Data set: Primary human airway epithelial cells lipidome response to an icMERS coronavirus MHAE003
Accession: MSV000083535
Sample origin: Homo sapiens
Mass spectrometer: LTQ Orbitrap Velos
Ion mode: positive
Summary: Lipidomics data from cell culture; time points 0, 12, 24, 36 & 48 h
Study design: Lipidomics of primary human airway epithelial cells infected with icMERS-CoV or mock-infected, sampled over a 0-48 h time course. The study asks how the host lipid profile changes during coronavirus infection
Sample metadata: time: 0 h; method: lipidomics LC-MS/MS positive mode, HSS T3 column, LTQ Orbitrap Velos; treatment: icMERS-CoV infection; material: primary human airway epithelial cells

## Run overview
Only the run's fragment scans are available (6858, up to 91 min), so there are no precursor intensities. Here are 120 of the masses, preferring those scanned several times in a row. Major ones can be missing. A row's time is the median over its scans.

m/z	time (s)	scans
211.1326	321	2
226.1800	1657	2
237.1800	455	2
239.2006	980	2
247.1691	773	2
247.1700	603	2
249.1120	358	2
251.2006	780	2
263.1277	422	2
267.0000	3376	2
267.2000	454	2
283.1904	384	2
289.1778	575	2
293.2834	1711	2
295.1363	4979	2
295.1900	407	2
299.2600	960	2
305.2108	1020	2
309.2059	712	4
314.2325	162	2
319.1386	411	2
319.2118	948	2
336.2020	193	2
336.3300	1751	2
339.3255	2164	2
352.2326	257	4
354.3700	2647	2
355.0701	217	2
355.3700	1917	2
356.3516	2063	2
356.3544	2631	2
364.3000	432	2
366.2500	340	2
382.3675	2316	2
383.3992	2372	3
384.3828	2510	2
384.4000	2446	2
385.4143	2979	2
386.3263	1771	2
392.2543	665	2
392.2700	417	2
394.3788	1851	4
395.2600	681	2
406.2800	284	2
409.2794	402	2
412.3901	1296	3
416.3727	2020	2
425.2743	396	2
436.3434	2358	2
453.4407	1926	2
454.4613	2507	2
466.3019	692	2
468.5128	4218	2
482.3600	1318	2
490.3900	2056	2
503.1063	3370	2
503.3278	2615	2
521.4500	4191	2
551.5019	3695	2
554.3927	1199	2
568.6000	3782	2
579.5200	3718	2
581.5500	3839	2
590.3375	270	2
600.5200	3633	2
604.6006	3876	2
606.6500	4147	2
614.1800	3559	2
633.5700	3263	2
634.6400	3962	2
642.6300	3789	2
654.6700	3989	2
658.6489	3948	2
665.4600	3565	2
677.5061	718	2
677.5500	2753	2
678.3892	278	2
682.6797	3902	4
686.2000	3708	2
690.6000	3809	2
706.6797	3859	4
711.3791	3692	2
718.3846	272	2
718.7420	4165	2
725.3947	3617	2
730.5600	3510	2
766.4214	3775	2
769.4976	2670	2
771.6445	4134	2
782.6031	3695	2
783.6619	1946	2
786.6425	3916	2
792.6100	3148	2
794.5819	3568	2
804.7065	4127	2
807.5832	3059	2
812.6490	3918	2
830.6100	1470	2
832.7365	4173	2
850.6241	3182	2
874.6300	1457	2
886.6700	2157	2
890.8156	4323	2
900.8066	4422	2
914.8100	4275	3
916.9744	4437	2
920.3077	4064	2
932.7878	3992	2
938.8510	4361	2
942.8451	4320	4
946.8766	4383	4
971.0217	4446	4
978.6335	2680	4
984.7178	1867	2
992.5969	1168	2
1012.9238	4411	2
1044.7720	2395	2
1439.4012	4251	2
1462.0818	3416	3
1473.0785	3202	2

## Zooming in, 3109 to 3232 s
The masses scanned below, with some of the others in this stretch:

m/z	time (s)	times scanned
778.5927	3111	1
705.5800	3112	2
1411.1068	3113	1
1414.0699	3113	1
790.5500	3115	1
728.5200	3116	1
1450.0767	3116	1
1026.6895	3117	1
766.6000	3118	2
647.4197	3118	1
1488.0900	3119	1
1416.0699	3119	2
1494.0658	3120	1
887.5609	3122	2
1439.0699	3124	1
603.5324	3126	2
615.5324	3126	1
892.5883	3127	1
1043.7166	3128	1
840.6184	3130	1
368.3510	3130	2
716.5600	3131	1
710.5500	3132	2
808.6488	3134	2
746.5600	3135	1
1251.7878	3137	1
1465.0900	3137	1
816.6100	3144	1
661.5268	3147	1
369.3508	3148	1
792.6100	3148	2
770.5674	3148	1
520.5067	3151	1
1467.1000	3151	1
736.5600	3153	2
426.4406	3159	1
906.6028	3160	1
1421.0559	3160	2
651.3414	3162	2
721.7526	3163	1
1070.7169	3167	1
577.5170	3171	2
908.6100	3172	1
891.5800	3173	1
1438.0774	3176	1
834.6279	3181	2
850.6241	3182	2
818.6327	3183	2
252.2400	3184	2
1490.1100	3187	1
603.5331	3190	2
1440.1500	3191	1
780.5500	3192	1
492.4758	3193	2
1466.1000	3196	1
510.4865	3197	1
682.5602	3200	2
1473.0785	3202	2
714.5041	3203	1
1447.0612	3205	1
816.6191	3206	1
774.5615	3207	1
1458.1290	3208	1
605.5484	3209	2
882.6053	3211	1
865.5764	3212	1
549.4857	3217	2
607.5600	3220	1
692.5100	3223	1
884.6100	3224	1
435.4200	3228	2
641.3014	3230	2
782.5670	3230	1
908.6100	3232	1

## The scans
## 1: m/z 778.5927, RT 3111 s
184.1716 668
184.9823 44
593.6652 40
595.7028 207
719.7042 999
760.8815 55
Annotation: Best ion formula, uncertain: C42H85NO9P+. This scan alone may not settle the call. Some main peaks are unassigned, so the spectrum may be mixed.

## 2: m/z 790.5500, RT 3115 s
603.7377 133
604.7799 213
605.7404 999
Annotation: Best ion formula, uncertain: C42H79NO10P+. The selected precursor is its M+2 isotope peak.

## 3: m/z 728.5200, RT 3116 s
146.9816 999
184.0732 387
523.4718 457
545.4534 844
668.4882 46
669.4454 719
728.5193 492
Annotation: Ion C38H76NNaO8P+, likely [M+Na]+ of C38H76NO8P; structure open. Confidence 0.89. Likely class: Glycerophospholipids.
Peaks:
146.9816: C2H5NaO4P+
669.4454: C35H67NaO8P+
728.5193: C38H76NNaO8P+ (precursor)

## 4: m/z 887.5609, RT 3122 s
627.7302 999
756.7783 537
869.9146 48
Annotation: Best ion formula, uncertain: C47H84O13P+. This scan alone may not settle the call. Some main peaks are unassigned, so the spectrum may be mixed.

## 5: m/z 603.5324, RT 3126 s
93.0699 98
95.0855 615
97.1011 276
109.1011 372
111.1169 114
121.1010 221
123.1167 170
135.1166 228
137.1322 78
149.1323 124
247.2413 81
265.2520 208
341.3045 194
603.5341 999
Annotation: Ion C39H71O4+, likely [M+H-H2O]+ of C39H72O5; structure open. Confidence 0.89. Likely class: Glycerolipids.
Peaks:
93.0699: C7H9+
95.0855: C7H11+
97.1011: C7H13+
109.1011: C8H13+
111.1169: C8H15+
121.1010: C9H13+
123.1167: C9H15+
135.1166: C10H15+
137.1322: C10H17+
149.1323: C11H17+
247.2413: C18H31+
265.2520: C18H33O+
341.3045: C21H41O3+
603.5341: C39H71O4+ (precursor)

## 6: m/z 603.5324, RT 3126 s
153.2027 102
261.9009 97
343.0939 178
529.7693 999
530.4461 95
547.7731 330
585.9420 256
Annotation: Best ion formula, uncertain: C39H71O4+. This scan alone may not settle the call.

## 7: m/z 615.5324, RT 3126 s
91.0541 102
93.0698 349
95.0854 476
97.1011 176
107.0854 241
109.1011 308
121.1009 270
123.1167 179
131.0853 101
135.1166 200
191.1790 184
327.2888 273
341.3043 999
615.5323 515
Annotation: Best ion formula, uncertain: C40H71O4+. Confidence 0.87. Likely class: Glycerolipids.
Peaks:
91.0541: C7H7+
93.0698: C7H9+
95.0854: C7H11+
97.1011: C7H13+
107.0854: C8H11+
109.1011: C8H13+
121.1009: C9H13+
123.1167: C9H15+
131.0853: C10H11+
135.1166: C10H15+
191.1790: C14H23+
327.2888: C20H39O3+
341.3043: C21H41O3+
615.5323: C40H71O4+ (precursor)

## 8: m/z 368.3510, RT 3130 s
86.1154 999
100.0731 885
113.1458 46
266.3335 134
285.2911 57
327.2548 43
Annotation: Best ion formula, uncertain: C23H46NO2+. Some main peaks are unassigned, so the spectrum may be mixed.

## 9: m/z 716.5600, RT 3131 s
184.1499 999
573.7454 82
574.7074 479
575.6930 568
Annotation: Best ion formula, uncertain: C40H79NO7P+. This scan alone may not settle the call. Some main peaks are unassigned, so the spectrum may be mixed.

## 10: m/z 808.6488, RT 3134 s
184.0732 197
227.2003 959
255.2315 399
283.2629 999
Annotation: Likely CCCCCCCCCCCCCCCC(=O)OCCOCCOCCOCCOCCOCCOCCOCCOC(=O)CCCCCCCCCCC or a close isomer (C44H86O11, [M+NH4]+). Confidence 0.79. Likely class: Glycerolipids.
Peaks:
227.2003: C14H27O2+
255.2315: C16H31O2+
283.2629: C18H35O2+

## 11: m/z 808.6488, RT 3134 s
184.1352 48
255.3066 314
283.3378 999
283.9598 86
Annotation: The ion is C44H90NO11+. This scan alone may not settle the call.

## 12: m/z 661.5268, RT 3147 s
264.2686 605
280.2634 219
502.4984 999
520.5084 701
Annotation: Probably PE-Cer 34:1;O2, C36H73N2O6P, as [M+H]+. Confidence 0.83.
Peaks:
264.2686: C18H34N+
280.2634: C18H34NO+
502.4984: C34H64NO+
520.5084: C34H66NO2+

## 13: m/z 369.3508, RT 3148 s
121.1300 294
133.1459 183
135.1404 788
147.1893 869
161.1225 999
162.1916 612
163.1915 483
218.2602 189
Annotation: The ion is C27H45+. This scan alone may not settle the call. Some main peaks are unassigned, so the spectrum may be mixed.

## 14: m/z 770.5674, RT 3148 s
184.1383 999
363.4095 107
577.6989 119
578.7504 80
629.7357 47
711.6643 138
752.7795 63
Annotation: Best ion formula, uncertain: C43H81NO8P+.

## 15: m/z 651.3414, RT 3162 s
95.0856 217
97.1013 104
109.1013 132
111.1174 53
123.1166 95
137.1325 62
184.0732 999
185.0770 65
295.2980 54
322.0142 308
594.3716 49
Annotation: By mass alone: 137.1325 C10H17+, 123.1166 C9H15+, 111.1174 C8H15+, 109.1013 C8H13+, 97.1013 C7H13+, 95.0856 C7H11+. No confident formula. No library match.

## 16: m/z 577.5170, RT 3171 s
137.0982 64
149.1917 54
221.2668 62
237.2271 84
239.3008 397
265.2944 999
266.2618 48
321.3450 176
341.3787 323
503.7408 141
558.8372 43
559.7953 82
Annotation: The ion is C37H69O4+. This scan alone may not settle the call.

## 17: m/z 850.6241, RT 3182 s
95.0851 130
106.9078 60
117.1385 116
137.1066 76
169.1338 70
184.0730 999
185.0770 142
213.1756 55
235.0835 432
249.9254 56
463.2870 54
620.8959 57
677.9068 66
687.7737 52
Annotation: By mass alone: 169.1338 C9H17N2O+, 137.1066 C8H13N2+, 117.1385 C6H17N2+, 95.0851 C7H11+. No confident formula. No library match.

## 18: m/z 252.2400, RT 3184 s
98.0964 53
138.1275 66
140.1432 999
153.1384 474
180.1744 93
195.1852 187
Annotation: Ion C15H30N3+, likely [M+H]+ of C15H29N3; structure open. Confidence 0.76.
Peaks:
98.0964: C6H12N+
138.1275: C9H16N+
140.1432: C9H18N+
153.1384: C9H17N2+
180.1744: C12H22N+
195.1852: C12H23N2+

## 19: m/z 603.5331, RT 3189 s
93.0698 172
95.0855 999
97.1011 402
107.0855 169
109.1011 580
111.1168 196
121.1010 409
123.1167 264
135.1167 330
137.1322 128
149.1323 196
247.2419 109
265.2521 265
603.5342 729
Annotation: Ion C39H71O4+, likely [M+H-H2O]+ of C39H72O5; structure open. Confidence 0.90. Likely class: Glycerolipids.
Peaks:
93.0698: C7H9+
95.0855: C7H11+
97.1011: C7H13+
107.0855: C8H11+
109.1011: C8H13+
111.1168: C8H15+
121.1010: C9H13+
123.1167: C9H15+
135.1167: C10H15+
137.1322: C10H17+
149.1323: C11H17+
247.2419: C18H31+
265.2521: C18H33O+
603.5342: C39H71O4+ (precursor)

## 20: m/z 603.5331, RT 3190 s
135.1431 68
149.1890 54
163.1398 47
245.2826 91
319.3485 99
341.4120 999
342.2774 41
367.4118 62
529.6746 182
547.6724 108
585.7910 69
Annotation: Best ion formula, uncertain: C39H71O4+.

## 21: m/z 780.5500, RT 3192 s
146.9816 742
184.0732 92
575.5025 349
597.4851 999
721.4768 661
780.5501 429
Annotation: Ion C42H80NNaO8P+, likely [M+Na]+ of C42H80NO8P; structure open. Confidence 0.83. Likely class: Glycerophospholipids.
Peaks:
146.9816: C2H5NaO4P+
721.4768: C39H71NaO8P+
780.5501: C42H80NNaO8P+ (precursor)

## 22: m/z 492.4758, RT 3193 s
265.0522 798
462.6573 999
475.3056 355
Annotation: The ion is C32H62NO2+. This scan alone may not settle the call. Some main peaks are unassigned, so the spectrum may be mixed.

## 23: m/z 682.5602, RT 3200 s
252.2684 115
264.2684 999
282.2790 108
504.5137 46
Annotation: A weak lead: HexCer 34:1;O2, C40H77NO8, [M+H-H2O]+. Confidence 0.60.
Peaks:
252.2684: C17H34N+
264.2684: C18H34N+
282.2790: C18H36NO+
504.5137: C34H66NO+

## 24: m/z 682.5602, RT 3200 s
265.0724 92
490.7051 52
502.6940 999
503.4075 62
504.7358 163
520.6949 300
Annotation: Likely inorganic or metal-containing ion. Confidence 0.80.

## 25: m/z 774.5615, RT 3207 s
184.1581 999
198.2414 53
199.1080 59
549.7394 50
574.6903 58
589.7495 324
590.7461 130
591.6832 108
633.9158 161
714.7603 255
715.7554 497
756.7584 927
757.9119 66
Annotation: Best ion formula, uncertain: C42H81NO9P+. This scan alone may not settle the call. Some main peaks are unassigned, so the spectrum may be mixed.

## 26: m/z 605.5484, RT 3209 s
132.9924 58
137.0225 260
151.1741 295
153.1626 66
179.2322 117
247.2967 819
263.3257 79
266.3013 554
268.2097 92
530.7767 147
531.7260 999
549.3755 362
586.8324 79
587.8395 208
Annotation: The ion is C39H73O4+. This scan alone may not settle the call.

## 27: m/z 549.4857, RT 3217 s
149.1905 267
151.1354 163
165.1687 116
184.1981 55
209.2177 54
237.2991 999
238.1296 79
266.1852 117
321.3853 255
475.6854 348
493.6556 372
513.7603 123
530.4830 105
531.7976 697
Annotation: The ion is C35H65O4+. This scan alone may not settle the call.

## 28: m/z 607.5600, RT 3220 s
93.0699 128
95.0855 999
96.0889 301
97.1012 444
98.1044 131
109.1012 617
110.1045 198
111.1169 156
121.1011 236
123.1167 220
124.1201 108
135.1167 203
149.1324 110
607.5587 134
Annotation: By mass alone: 149.1324 C11H17+, 135.1167 C10H15+, 123.1167 C9H15+, 121.1011 C9H13+, 111.1169 C8H15+, 109.1012 C8H13+, 97.1012 C7H13+, 95.0855 C7H11+, 93.0699 C7H9+. No confident formula. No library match.

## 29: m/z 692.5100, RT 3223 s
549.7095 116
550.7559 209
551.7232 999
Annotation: Likely inorganic or metal-containing ion. Confidence 0.80.

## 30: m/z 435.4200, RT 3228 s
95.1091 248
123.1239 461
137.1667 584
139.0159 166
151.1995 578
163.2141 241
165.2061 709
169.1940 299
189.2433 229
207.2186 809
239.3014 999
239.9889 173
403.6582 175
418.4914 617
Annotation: The ion is C29H55O2+. This scan alone may not settle the call. Some main peaks are unassigned, so the spectrum may be mixed.

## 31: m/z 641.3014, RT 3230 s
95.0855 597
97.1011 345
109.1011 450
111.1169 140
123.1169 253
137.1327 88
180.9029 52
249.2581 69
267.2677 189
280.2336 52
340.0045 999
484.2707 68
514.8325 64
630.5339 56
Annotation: By mass alone: 137.1327 C10H17+, 123.1169 C9H15+, 111.1169 C8H15+, 109.1011 C8H13+, 97.1011 C7H13+, 95.0855 C7H11+. No confident formula. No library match.

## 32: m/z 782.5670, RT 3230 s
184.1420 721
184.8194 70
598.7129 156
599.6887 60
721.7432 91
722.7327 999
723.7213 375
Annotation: Best ion formula, uncertain: C44H81NO8P+. Some main peaks are unassigned, so the spectrum may be mixed.

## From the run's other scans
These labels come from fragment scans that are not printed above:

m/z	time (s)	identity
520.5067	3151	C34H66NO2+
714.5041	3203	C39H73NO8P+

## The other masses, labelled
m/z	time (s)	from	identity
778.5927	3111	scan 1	tentatively C42H85NO9P+ (the spectrum may be mixed)
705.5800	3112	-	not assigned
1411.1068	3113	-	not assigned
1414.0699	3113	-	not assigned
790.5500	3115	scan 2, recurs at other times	perhaps an isotope peak of C42H79NO10P+ (perhaps background, or a peak's tail)
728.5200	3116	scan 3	probably C38H76NO8P [M+Na]+
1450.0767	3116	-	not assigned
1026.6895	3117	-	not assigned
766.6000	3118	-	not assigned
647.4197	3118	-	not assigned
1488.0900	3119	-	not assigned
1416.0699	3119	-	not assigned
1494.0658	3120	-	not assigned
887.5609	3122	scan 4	tentatively C47H84O13P+ (the spectrum may be mixed)
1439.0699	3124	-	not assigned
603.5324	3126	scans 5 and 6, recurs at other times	probably C39H72O5 [M+H-H2O]+ (perhaps background, or a peak's tail)
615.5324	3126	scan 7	tentatively C40H71O4+
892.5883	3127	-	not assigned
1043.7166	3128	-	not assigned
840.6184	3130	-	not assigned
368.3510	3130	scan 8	tentatively C23H46NO2+ (the spectrum may be mixed)
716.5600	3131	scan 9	tentatively C40H79NO7P+ (the spectrum may be mixed)
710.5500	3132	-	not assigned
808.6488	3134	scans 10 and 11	likely CCCCCCCCCCCCCCCC(=O)OCCOCCOCCOCCOCCOCCOCCOCCOC(=O)CCCCCCCCCCC or an isomer, C44H86O11 [M+NH4]+, usually a lab contaminant
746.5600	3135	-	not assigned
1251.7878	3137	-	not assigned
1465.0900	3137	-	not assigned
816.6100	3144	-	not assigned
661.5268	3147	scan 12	likely PE-Cer 34:1;O2, C36H73N2O6P [M+H]+
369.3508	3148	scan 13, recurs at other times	probably C27H45+ (the spectrum may be mixed) (perhaps background, or a peak's tail)
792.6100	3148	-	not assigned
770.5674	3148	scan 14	tentatively C43H81NO8P+
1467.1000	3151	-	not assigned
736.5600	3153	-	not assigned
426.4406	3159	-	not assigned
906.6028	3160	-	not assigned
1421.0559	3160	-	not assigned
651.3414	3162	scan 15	not assigned
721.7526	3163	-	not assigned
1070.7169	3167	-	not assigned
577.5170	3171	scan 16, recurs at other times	probably C37H69O4+ (perhaps background, or a peak's tail)
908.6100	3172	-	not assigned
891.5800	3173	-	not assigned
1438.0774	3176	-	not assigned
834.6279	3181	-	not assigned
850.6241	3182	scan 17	not assigned
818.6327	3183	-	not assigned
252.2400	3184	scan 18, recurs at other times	probably C15H29N3 [M+H]+ (perhaps background, or a peak's tail)
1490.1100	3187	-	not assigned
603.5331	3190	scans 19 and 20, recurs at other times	probably C39H72O5 [M+H-H2O]+ (perhaps background, or a peak's tail)
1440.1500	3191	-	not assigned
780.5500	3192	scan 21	probably C42H80NO8P [M+Na]+
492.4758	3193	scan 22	probably C32H62NO2+ (the spectrum may be mixed)
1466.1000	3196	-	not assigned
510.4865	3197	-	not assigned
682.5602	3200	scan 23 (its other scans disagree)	tentatively HexCer 34:1;O2, C40H77NO8 [M+H-H2O]+
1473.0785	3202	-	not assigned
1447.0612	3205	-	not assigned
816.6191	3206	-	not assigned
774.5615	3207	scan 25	tentatively C42H81NO9P+ (the spectrum may be mixed)
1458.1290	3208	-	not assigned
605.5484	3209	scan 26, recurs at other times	probably C39H73O4+ (perhaps background, or a peak's tail)
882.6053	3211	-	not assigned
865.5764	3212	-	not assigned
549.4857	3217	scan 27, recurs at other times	probably C35H65O4+ (perhaps background, or a peak's tail)
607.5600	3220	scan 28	not assigned
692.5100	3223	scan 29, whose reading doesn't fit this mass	not assigned
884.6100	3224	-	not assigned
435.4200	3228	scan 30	probably C29H55O2+ (the spectrum may be mixed)
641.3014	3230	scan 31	not assigned
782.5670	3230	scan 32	tentatively C44H81NO8P+ (the spectrum may be mixed)
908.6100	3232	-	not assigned